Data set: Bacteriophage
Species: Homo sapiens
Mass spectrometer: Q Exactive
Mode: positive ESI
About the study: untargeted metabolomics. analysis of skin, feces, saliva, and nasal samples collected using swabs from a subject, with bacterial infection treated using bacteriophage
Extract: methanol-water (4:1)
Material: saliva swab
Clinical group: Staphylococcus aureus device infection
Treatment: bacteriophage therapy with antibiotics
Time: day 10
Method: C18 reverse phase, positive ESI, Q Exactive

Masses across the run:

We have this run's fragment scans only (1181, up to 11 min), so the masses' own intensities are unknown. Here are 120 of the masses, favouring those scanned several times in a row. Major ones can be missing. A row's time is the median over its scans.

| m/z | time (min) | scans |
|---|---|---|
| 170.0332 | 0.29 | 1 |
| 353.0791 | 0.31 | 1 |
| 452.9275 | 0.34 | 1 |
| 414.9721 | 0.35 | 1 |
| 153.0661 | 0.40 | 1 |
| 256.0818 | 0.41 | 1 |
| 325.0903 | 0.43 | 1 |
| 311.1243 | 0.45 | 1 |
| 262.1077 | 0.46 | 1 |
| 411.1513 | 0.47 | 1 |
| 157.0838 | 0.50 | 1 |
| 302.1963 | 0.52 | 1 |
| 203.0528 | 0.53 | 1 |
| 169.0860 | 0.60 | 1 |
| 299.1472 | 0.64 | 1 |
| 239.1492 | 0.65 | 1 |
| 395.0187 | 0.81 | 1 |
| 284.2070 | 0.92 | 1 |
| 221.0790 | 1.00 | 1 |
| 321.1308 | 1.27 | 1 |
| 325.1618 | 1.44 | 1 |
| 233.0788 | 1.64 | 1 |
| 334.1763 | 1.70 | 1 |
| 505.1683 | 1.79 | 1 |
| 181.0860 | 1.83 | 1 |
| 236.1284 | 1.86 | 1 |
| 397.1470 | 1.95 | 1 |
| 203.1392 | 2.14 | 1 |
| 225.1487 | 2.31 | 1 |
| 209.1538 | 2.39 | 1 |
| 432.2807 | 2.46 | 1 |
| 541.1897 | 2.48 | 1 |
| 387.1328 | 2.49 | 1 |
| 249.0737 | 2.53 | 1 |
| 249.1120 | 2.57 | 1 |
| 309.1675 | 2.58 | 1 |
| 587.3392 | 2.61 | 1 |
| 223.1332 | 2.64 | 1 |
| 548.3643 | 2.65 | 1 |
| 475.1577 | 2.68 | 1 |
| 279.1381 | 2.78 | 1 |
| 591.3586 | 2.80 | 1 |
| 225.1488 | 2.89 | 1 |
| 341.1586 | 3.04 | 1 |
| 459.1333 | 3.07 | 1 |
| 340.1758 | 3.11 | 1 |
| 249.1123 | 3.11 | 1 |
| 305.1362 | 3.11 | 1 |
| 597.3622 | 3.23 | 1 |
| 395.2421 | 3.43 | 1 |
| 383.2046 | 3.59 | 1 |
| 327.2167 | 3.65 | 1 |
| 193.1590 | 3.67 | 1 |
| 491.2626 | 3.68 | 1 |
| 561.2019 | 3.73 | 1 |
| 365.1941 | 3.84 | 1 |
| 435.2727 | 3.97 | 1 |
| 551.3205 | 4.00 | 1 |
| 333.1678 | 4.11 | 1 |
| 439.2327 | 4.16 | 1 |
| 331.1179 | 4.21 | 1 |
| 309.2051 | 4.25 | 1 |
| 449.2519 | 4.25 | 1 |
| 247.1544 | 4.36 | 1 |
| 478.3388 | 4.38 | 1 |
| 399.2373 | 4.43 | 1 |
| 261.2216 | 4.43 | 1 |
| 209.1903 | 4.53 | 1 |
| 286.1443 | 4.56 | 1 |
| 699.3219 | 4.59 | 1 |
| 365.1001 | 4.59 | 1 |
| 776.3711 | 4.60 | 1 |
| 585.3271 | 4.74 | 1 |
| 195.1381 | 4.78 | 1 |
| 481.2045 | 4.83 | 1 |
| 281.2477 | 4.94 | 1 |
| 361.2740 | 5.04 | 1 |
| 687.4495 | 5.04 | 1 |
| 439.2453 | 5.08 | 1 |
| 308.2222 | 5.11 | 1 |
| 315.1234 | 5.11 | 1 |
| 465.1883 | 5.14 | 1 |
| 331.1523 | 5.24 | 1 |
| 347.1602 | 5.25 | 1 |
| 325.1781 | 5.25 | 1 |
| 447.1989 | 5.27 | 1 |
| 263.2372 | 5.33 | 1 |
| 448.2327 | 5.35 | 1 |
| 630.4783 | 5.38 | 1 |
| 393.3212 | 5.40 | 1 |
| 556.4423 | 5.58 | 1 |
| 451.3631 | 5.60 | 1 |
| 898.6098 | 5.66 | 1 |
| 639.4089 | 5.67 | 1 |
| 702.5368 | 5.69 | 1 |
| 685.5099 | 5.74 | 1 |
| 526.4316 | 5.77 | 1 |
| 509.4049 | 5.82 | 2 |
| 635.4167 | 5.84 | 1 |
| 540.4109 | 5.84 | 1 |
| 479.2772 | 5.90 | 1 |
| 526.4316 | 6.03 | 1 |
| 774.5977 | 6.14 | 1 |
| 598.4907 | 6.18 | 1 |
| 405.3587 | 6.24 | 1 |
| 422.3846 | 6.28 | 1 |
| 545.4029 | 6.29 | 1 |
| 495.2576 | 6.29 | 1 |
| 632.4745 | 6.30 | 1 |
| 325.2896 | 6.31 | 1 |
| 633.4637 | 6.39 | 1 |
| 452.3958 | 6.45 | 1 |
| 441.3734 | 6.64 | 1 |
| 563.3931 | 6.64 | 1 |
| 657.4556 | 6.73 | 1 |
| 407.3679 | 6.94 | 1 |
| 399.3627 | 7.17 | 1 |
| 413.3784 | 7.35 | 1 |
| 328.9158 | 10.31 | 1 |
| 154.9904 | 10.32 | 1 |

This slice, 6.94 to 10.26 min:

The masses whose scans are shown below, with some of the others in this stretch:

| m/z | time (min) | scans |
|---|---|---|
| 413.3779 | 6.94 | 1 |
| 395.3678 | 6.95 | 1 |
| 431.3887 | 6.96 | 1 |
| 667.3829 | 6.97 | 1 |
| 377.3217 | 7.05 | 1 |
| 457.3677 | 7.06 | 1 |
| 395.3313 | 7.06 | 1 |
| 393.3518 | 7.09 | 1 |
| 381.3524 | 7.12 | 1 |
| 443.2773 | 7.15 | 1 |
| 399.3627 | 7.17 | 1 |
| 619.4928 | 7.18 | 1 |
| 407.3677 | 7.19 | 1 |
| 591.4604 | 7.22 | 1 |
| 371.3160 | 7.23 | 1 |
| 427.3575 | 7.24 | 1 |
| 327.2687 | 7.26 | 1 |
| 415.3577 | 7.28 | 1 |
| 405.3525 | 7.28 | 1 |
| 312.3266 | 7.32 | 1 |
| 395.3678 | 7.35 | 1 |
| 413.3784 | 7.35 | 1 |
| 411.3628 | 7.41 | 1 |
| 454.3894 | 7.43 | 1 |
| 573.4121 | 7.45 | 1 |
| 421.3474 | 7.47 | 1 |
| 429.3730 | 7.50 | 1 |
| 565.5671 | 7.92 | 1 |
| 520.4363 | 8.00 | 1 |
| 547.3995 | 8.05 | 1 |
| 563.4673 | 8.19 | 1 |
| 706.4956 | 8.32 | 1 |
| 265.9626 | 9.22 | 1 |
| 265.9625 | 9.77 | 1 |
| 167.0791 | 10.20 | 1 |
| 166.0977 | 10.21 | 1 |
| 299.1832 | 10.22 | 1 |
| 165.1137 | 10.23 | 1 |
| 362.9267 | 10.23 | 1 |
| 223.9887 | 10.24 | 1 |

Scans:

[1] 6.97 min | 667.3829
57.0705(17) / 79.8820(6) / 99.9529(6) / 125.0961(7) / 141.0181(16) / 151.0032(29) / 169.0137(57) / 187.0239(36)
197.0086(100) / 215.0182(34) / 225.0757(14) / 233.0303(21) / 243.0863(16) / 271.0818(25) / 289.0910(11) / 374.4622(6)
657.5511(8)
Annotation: Ranked ion formulas (unconfirmed): C37H56NaO9+ 0.49. By mass alone: 125.0961 C8H13O+, 57.0705 C4H9+.

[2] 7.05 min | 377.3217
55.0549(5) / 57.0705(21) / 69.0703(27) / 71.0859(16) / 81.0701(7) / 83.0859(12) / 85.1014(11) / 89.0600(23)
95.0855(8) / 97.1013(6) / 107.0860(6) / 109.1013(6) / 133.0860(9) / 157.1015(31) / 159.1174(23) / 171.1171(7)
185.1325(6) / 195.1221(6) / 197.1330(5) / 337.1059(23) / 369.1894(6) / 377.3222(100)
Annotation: Best ion formula, uncertain: C28H41+. Another ion of the same compound would help confirm this.
Fragment ions:
55.0549: C4H7+
57.0705: C4H9+
69.0703: C5H9+
71.0859: C5H11+
81.0701: C6H9+
83.0859: C6H11+
85.1014: C6H13+
95.0855: C7H11+
97.1013: C7H13+
107.0860: C8H11+
109.1013: C8H13+
157.1015: C12H13+
159.1174: C12H15+
171.1171: C13H15+
185.1325: C14H17+
197.1330: C15H17+
377.3222: precursor

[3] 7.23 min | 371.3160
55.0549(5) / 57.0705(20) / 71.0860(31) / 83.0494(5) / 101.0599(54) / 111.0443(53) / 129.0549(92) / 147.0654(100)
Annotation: C22H42O4, seen as [M+H]+. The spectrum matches Di(2-ethylhexyl) adipate, CCCCC(CC)COC(=O)CCCCC(=O)OCC(CC)CCCC (MSI level 2). Class: Lipids and lipid-like molecules / Fatty Acyls.
Fragment ions:
55.0549: C4H7+
57.0705: C4H9+ (piece *CCCC)
71.0860: C5H11+
83.0494: C5H7O+
101.0599: C5H9O2+
111.0443: C6H7O2+
129.0549: C6H9O3+
147.0654: C6H11O4+

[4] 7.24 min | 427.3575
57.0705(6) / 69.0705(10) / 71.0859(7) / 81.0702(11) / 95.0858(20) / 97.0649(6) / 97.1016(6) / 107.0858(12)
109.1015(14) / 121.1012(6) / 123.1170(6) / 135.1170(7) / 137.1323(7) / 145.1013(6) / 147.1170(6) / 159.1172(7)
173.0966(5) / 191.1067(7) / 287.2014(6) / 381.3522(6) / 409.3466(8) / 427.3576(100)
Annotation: Ion formula C29H47O2+; adduct and structure open.
Fragment ions:
57.0705: C4H9+
69.0705: C5H9+
71.0859: C5H11+
81.0702: C6H9+
95.0858: C7H11+
97.0649: C6H9O+
97.1016: C7H13+
107.0858: C8H11+
109.1015: C8H13+
121.1012: C9H13+
123.1170: C9H15+
135.1170: C10H15+
137.1323: C10H17+
145.1013: C11H13+
147.1170: C11H15+
159.1172: C12H15+
173.0966: C12H13O+
191.1067: C12H15O2+
287.2014: C19H27O2+
381.3522: C28H45+
409.3466: C29H45O+
427.3576: precursor

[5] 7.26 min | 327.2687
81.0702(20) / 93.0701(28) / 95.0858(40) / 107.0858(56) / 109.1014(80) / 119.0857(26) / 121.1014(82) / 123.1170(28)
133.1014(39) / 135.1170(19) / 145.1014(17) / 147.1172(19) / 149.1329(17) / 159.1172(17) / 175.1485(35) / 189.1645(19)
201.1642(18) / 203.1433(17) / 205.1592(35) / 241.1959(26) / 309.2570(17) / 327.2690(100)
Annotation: Ion formula C23H35O+; adduct and structure open.
Fragment ions:
81.0702: C6H9+
93.0701: C7H9+
95.0858: C7H11+
107.0858: C8H11+
109.1014: C8H13+
119.0857: C9H11+
121.1014: C9H13+
123.1170: C9H15+
133.1014: C10H13+
135.1170: C10H15+
145.1014: C11H13+
147.1172: C11H15+
149.1329: C11H17+
159.1172: C12H15+
175.1485: C13H19+
189.1645: C14H21+
201.1642: C15H21+
203.1433: C14H19O+
205.1592: C14H21O+
241.1959: C18H25+
327.2690: precursor

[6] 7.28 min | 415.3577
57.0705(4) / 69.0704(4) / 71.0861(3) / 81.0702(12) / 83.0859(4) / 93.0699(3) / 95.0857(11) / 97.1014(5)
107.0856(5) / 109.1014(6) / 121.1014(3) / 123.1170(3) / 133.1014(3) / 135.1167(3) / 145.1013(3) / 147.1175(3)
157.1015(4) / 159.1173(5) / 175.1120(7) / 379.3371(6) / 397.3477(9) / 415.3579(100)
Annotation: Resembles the [M+H-H2O]+ spectrum of cholestan-6-oxo-3,5-diol (LMST01010126) (CC(C)CCCC(C)C1CCC2C3CC(=O)C4(O)CC(O)CCC4(C)C3CCC12C, m/z 401.3414); the precursor differs by +CH2. That gives C28H47O2+. Likely change: one more CH2 (methylated form or homolog). Treat the relationship as a lead only.
Fragment ions:
57.0705: C4H9+
69.0704: C5H9+
71.0861: C5H11+
81.0702: C6H9+
83.0859: C6H11+
93.0699: C7H9+
95.0857: C7H11+
97.1014: C7H13+
107.0856: C8H11+
109.1014: C8H13+
121.1014: C9H13+
123.1170: C9H15+
133.1014: C10H13+
135.1167: C10H15+
145.1013: C11H13+
147.1175: C11H15+
157.1015: C12H13+
159.1173: C12H15+
175.1120: C12H15O+
379.3371: C28H43+
397.3477: C28H45O+
415.3579: precursor

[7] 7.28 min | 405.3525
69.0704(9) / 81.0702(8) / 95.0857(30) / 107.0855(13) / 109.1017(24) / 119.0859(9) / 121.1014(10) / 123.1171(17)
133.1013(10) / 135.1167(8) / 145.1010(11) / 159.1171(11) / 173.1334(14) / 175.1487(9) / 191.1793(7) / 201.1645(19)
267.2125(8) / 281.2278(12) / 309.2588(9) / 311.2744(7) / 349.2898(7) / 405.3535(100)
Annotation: Ion formula C30H45+; adduct and structure open.
Fragment ions:
69.0704: C5H9+
81.0702: C6H9+
95.0857: C7H11+
107.0855: C8H11+
109.1017: C8H13+
119.0859: C9H11+
121.1014: C9H13+
123.1171: C9H15+
133.1013: C10H13+
135.1167: C10H15+
145.1010: C11H13+
159.1171: C12H15+
173.1334: C13H17+
175.1487: C13H19+
191.1793: C14H23+
201.1645: C15H21+
281.2278: C21H29+
309.2588: C23H33+
311.2744: C23H35+
349.2898: C26H37+
405.3535: precursor

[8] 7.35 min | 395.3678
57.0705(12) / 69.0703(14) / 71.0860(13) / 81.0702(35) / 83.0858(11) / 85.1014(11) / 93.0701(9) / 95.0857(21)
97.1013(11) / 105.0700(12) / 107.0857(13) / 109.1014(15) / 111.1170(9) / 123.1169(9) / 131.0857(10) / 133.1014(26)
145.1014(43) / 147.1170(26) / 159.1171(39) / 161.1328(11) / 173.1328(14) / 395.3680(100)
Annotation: Ion formula C29H47+; adduct and structure open. Likely class: Steroids and steroid derivatives.
Fragment ions:
57.0705: C4H9+
69.0703: C5H9+
71.0860: C5H11+
81.0702: C6H9+
83.0858: C6H11+
85.1014: C6H13+
93.0701: C7H9+
95.0857: C7H11+
97.1013: C7H13+
105.0700: C8H9+
107.0857: C8H11+
109.1014: C8H13+
111.1170: C8H15+
123.1169: C9H15+
131.0857: C10H11+
133.1014: C10H13+
145.1014: C11H13+
147.1170: C11H15+
159.1171: C12H15+
161.1328: C12H17+
173.1328: C13H17+
395.3680: precursor

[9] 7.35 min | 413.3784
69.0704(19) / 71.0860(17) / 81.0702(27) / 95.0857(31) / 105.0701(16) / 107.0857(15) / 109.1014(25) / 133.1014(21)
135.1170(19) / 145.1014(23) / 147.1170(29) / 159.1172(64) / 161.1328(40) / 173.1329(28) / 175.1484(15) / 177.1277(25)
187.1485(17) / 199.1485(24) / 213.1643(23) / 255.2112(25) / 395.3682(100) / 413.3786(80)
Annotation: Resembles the [M+H-H2O]+ spectrum of 7alpha-Hydroxycholesterol (CC(C)CCCC(C)C1CCC2C3C(O)C=C4CC(O)CCC4(C)C3CCC12C, m/z 385.3465); the precursor differs by +C2H4. That gives C29H49O+.
Fragment ions:
69.0704: C5H9+
71.0860: C5H11+
81.0702: C6H9+
95.0857: C7H11+
105.0701: C8H9+
107.0857: C8H11+
109.1014: C8H13+
133.1014: C10H13+
135.1170: C10H15+
145.1014: C11H13+
147.1170: C11H15+
159.1172: C12H15+
161.1328: C12H17+
173.1329: C13H17+
175.1484: C13H19+
177.1277: C12H17O+
187.1485: C14H19+
199.1485: C15H19+
213.1643: C16H21+
255.2112: C19H27+
395.3682: C29H47+
413.3786: precursor

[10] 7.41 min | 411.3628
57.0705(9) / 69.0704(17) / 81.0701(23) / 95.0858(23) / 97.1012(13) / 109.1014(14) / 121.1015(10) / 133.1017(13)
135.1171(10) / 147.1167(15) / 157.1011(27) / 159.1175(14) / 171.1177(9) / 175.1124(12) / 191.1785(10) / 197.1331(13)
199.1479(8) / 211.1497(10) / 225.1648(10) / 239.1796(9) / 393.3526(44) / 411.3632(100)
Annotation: Ion formula C29H47O+; adduct and structure open. Likely class: Steroids and steroid derivatives.
Fragment ions:
57.0705: C4H9+
69.0704: C5H9+
81.0701: C6H9+
95.0858: C7H11+
97.1012: C7H13+
109.1014: C8H13+
121.1015: C9H13+
133.1017: C10H13+
135.1171: C10H15+
147.1167: C11H15+
157.1011: C12H13+
159.1175: C12H15+
171.1177: C13H15+
175.1124: C12H15O+
197.1331: C15H17+
199.1479: C15H19+
225.1648: C17H21+
239.1796: C18H23+
393.3526: C29H45+
411.3632: precursor

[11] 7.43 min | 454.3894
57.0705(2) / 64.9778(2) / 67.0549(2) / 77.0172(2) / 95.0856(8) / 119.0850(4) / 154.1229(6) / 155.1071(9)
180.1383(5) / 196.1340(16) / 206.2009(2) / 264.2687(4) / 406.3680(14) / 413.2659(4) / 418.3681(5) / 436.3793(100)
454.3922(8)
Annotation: Ion formula C27H52NO4+; adduct and structure open.
Fragment ions:
95.0856: C7H11+
154.1229: C9H16NO+
155.1071: C9H15O2+
180.1383: C11H18NO+
196.1340: C11H18NO2+
264.2687: C18H34N+
406.3680: C26H48NO2+
418.3681: C27H48NO2+
436.3793: C27H50NO3+
454.3922: precursor

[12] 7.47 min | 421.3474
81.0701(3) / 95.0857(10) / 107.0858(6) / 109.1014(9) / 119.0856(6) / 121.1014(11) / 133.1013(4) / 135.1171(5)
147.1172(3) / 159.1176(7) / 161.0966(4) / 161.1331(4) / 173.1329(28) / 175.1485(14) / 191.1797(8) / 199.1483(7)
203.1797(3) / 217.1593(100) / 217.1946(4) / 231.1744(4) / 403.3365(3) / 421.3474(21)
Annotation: Ion formula C30H45O+; adduct and structure open.
Fragment ions:
95.0857: C7H11+
107.0858: C8H11+
109.1014: C8H13+
119.0856: C9H11+
121.1014: C9H13+
133.1013: C10H13+
135.1171: C10H15+
159.1176: C12H15+
173.1329: C13H17+
175.1485: C13H19+
191.1797: C14H23+
199.1483: C15H19+
217.1593: C15H21O+
421.3474: precursor

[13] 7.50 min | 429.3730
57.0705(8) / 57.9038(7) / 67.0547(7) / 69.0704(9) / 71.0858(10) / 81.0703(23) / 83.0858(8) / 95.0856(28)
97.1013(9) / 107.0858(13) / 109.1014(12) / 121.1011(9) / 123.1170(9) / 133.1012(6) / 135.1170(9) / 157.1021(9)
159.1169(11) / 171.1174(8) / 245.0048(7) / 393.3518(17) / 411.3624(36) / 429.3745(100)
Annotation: Ion C29H49O2+, likely [M+H]+ of C29H48O2; structure open. Likely class: Steroids and steroid derivatives.
Fragment ions:
57.0705: C4H9+
67.0547: C5H7+
69.0704: C5H9+
71.0858: C5H11+
81.0703: C6H9+
83.0858: C6H11+
95.0856: C7H11+
97.1013: C7H13+
107.0858: C8H11+
109.1014: C8H13+
121.1011: C9H13+
123.1170: C9H15+
133.1012: C10H13+
135.1170: C10H15+
157.1021: C12H13+
159.1169: C12H15+
171.1174: C13H15+
393.3518: C29H45+
411.3624: C29H47O+
429.3745: precursor
Chance of each structure for C29H48O2 [M+H]+:
0.06 6alpha-hydroxystigmast-4-en-3-one, CCC(CCC(C)C1CCC2C3CC(O)C4=CC(=O)CCC4(C)C3CCC12C)C(C)C
0.06 CCC(CCC(C)C1CCC2C3C(=O)C=C4CC(O)CCC4(C)C3CCC12C)C(C)C
0.88 other

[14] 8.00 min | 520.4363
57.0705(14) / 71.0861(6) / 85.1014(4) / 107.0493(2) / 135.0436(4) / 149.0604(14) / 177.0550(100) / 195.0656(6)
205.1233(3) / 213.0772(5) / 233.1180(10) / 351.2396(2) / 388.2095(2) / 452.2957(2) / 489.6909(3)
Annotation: Ion C32H58NO4+, likely [M+NH4]+ of C32H54O4; structure open.
Fragment ions:
57.0705: C4H9+
71.0861: C5H11+
85.1014: C6H13+
149.0604: C9H9O2+
177.0550: C10H9O3+
195.0656: C10H11O4+
233.1180: C14H17O3+

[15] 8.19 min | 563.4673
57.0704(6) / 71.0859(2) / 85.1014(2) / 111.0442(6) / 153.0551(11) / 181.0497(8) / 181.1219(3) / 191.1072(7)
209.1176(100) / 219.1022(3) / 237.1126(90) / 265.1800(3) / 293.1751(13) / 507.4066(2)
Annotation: Ion formula C35H63O5+; adduct and structure open.
Fragment ions:
57.0704: C4H9+
111.0442: C6H7O2+
153.0551: C8H9O3+
181.0497: C9H9O4+
191.1072: C12H15O2+
209.1176: C12H17O3+
237.1126: C13H17O4+
293.1751: C17H25O4+

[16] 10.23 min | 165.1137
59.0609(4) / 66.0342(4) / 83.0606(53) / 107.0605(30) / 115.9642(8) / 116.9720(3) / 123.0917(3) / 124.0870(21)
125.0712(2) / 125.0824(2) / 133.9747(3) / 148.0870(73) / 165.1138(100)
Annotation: Ion formula C8H13N4+; adduct and structure open.
Fragment ions:
59.0609: C2H7N2+
66.0342: C4H4N+
83.0606: C4H7N2+
107.0605: C6H7N2+
123.0917: C7H11N2+
124.0870: C6H10N3+
148.0870: C8H10N3+
165.1138: precursor

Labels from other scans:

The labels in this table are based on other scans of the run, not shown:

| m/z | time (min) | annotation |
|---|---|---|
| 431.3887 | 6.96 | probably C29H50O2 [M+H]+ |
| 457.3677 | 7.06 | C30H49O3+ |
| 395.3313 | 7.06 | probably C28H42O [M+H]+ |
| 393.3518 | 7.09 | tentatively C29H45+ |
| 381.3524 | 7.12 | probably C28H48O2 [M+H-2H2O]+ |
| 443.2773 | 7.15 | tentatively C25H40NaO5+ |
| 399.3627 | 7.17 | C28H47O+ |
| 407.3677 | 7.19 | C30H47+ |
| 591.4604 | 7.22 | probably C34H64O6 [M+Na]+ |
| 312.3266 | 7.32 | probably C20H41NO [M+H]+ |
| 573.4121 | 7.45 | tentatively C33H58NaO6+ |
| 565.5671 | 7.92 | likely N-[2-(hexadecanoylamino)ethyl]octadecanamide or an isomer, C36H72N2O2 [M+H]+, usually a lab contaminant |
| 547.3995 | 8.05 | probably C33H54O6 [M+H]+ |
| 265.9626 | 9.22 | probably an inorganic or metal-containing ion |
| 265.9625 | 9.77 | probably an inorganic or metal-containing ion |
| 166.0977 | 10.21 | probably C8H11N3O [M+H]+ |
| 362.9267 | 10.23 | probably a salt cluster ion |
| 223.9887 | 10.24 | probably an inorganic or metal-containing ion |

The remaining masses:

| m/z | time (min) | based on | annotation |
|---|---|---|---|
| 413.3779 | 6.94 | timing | probably [M+H-H2O]+ of the molecule that gives 431.3887 (C29H50O2) |
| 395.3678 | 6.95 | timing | probably [M+H-2H2O]+ of the molecule that gives 431.3887 (C29H50O2) |
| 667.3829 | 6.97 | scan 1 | not assigned |
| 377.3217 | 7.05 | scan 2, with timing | probably [M+H-H2O]+ of the molecule that gives 395.3313 (C28H42O) |
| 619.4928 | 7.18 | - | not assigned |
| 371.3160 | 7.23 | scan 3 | putatively Di(2-ethylhexyl) adipate, C22H42O4 [M+H]+, usually a lab contaminant |
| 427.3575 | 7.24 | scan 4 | C29H47O2+ |
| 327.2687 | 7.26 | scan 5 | C23H35O+ |
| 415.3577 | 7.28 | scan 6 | C28H47O2+ |
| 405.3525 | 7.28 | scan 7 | C30H45+ |
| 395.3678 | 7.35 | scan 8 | C29H47+ |
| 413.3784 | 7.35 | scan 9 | C29H49O+ |
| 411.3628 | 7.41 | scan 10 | C29H47O+ |
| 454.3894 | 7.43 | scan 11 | C27H52NO4+ |
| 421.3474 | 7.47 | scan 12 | C30H45O+ |
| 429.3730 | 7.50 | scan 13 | probably C29H48O2 [M+H]+ |
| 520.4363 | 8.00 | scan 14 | probably C32H54O4 [M+NH4]+ |
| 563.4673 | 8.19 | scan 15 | C35H63O5+ |
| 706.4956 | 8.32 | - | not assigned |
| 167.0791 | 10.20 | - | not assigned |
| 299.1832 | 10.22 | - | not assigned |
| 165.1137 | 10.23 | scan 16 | C8H13N4+ |

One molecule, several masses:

- At 6.96 min, 3 masses probably come from one molecule, C29H50O2: 431.3887 [M+H]+, 413.3779 [M+H-H2O]+ and 395.3678 [M+H-2H2O]+.
- At 7.06 min, 2 masses probably come from one molecule, C28H42O: 395.3313 [M+H]+ and 377.3217 [M+H-H2O]+.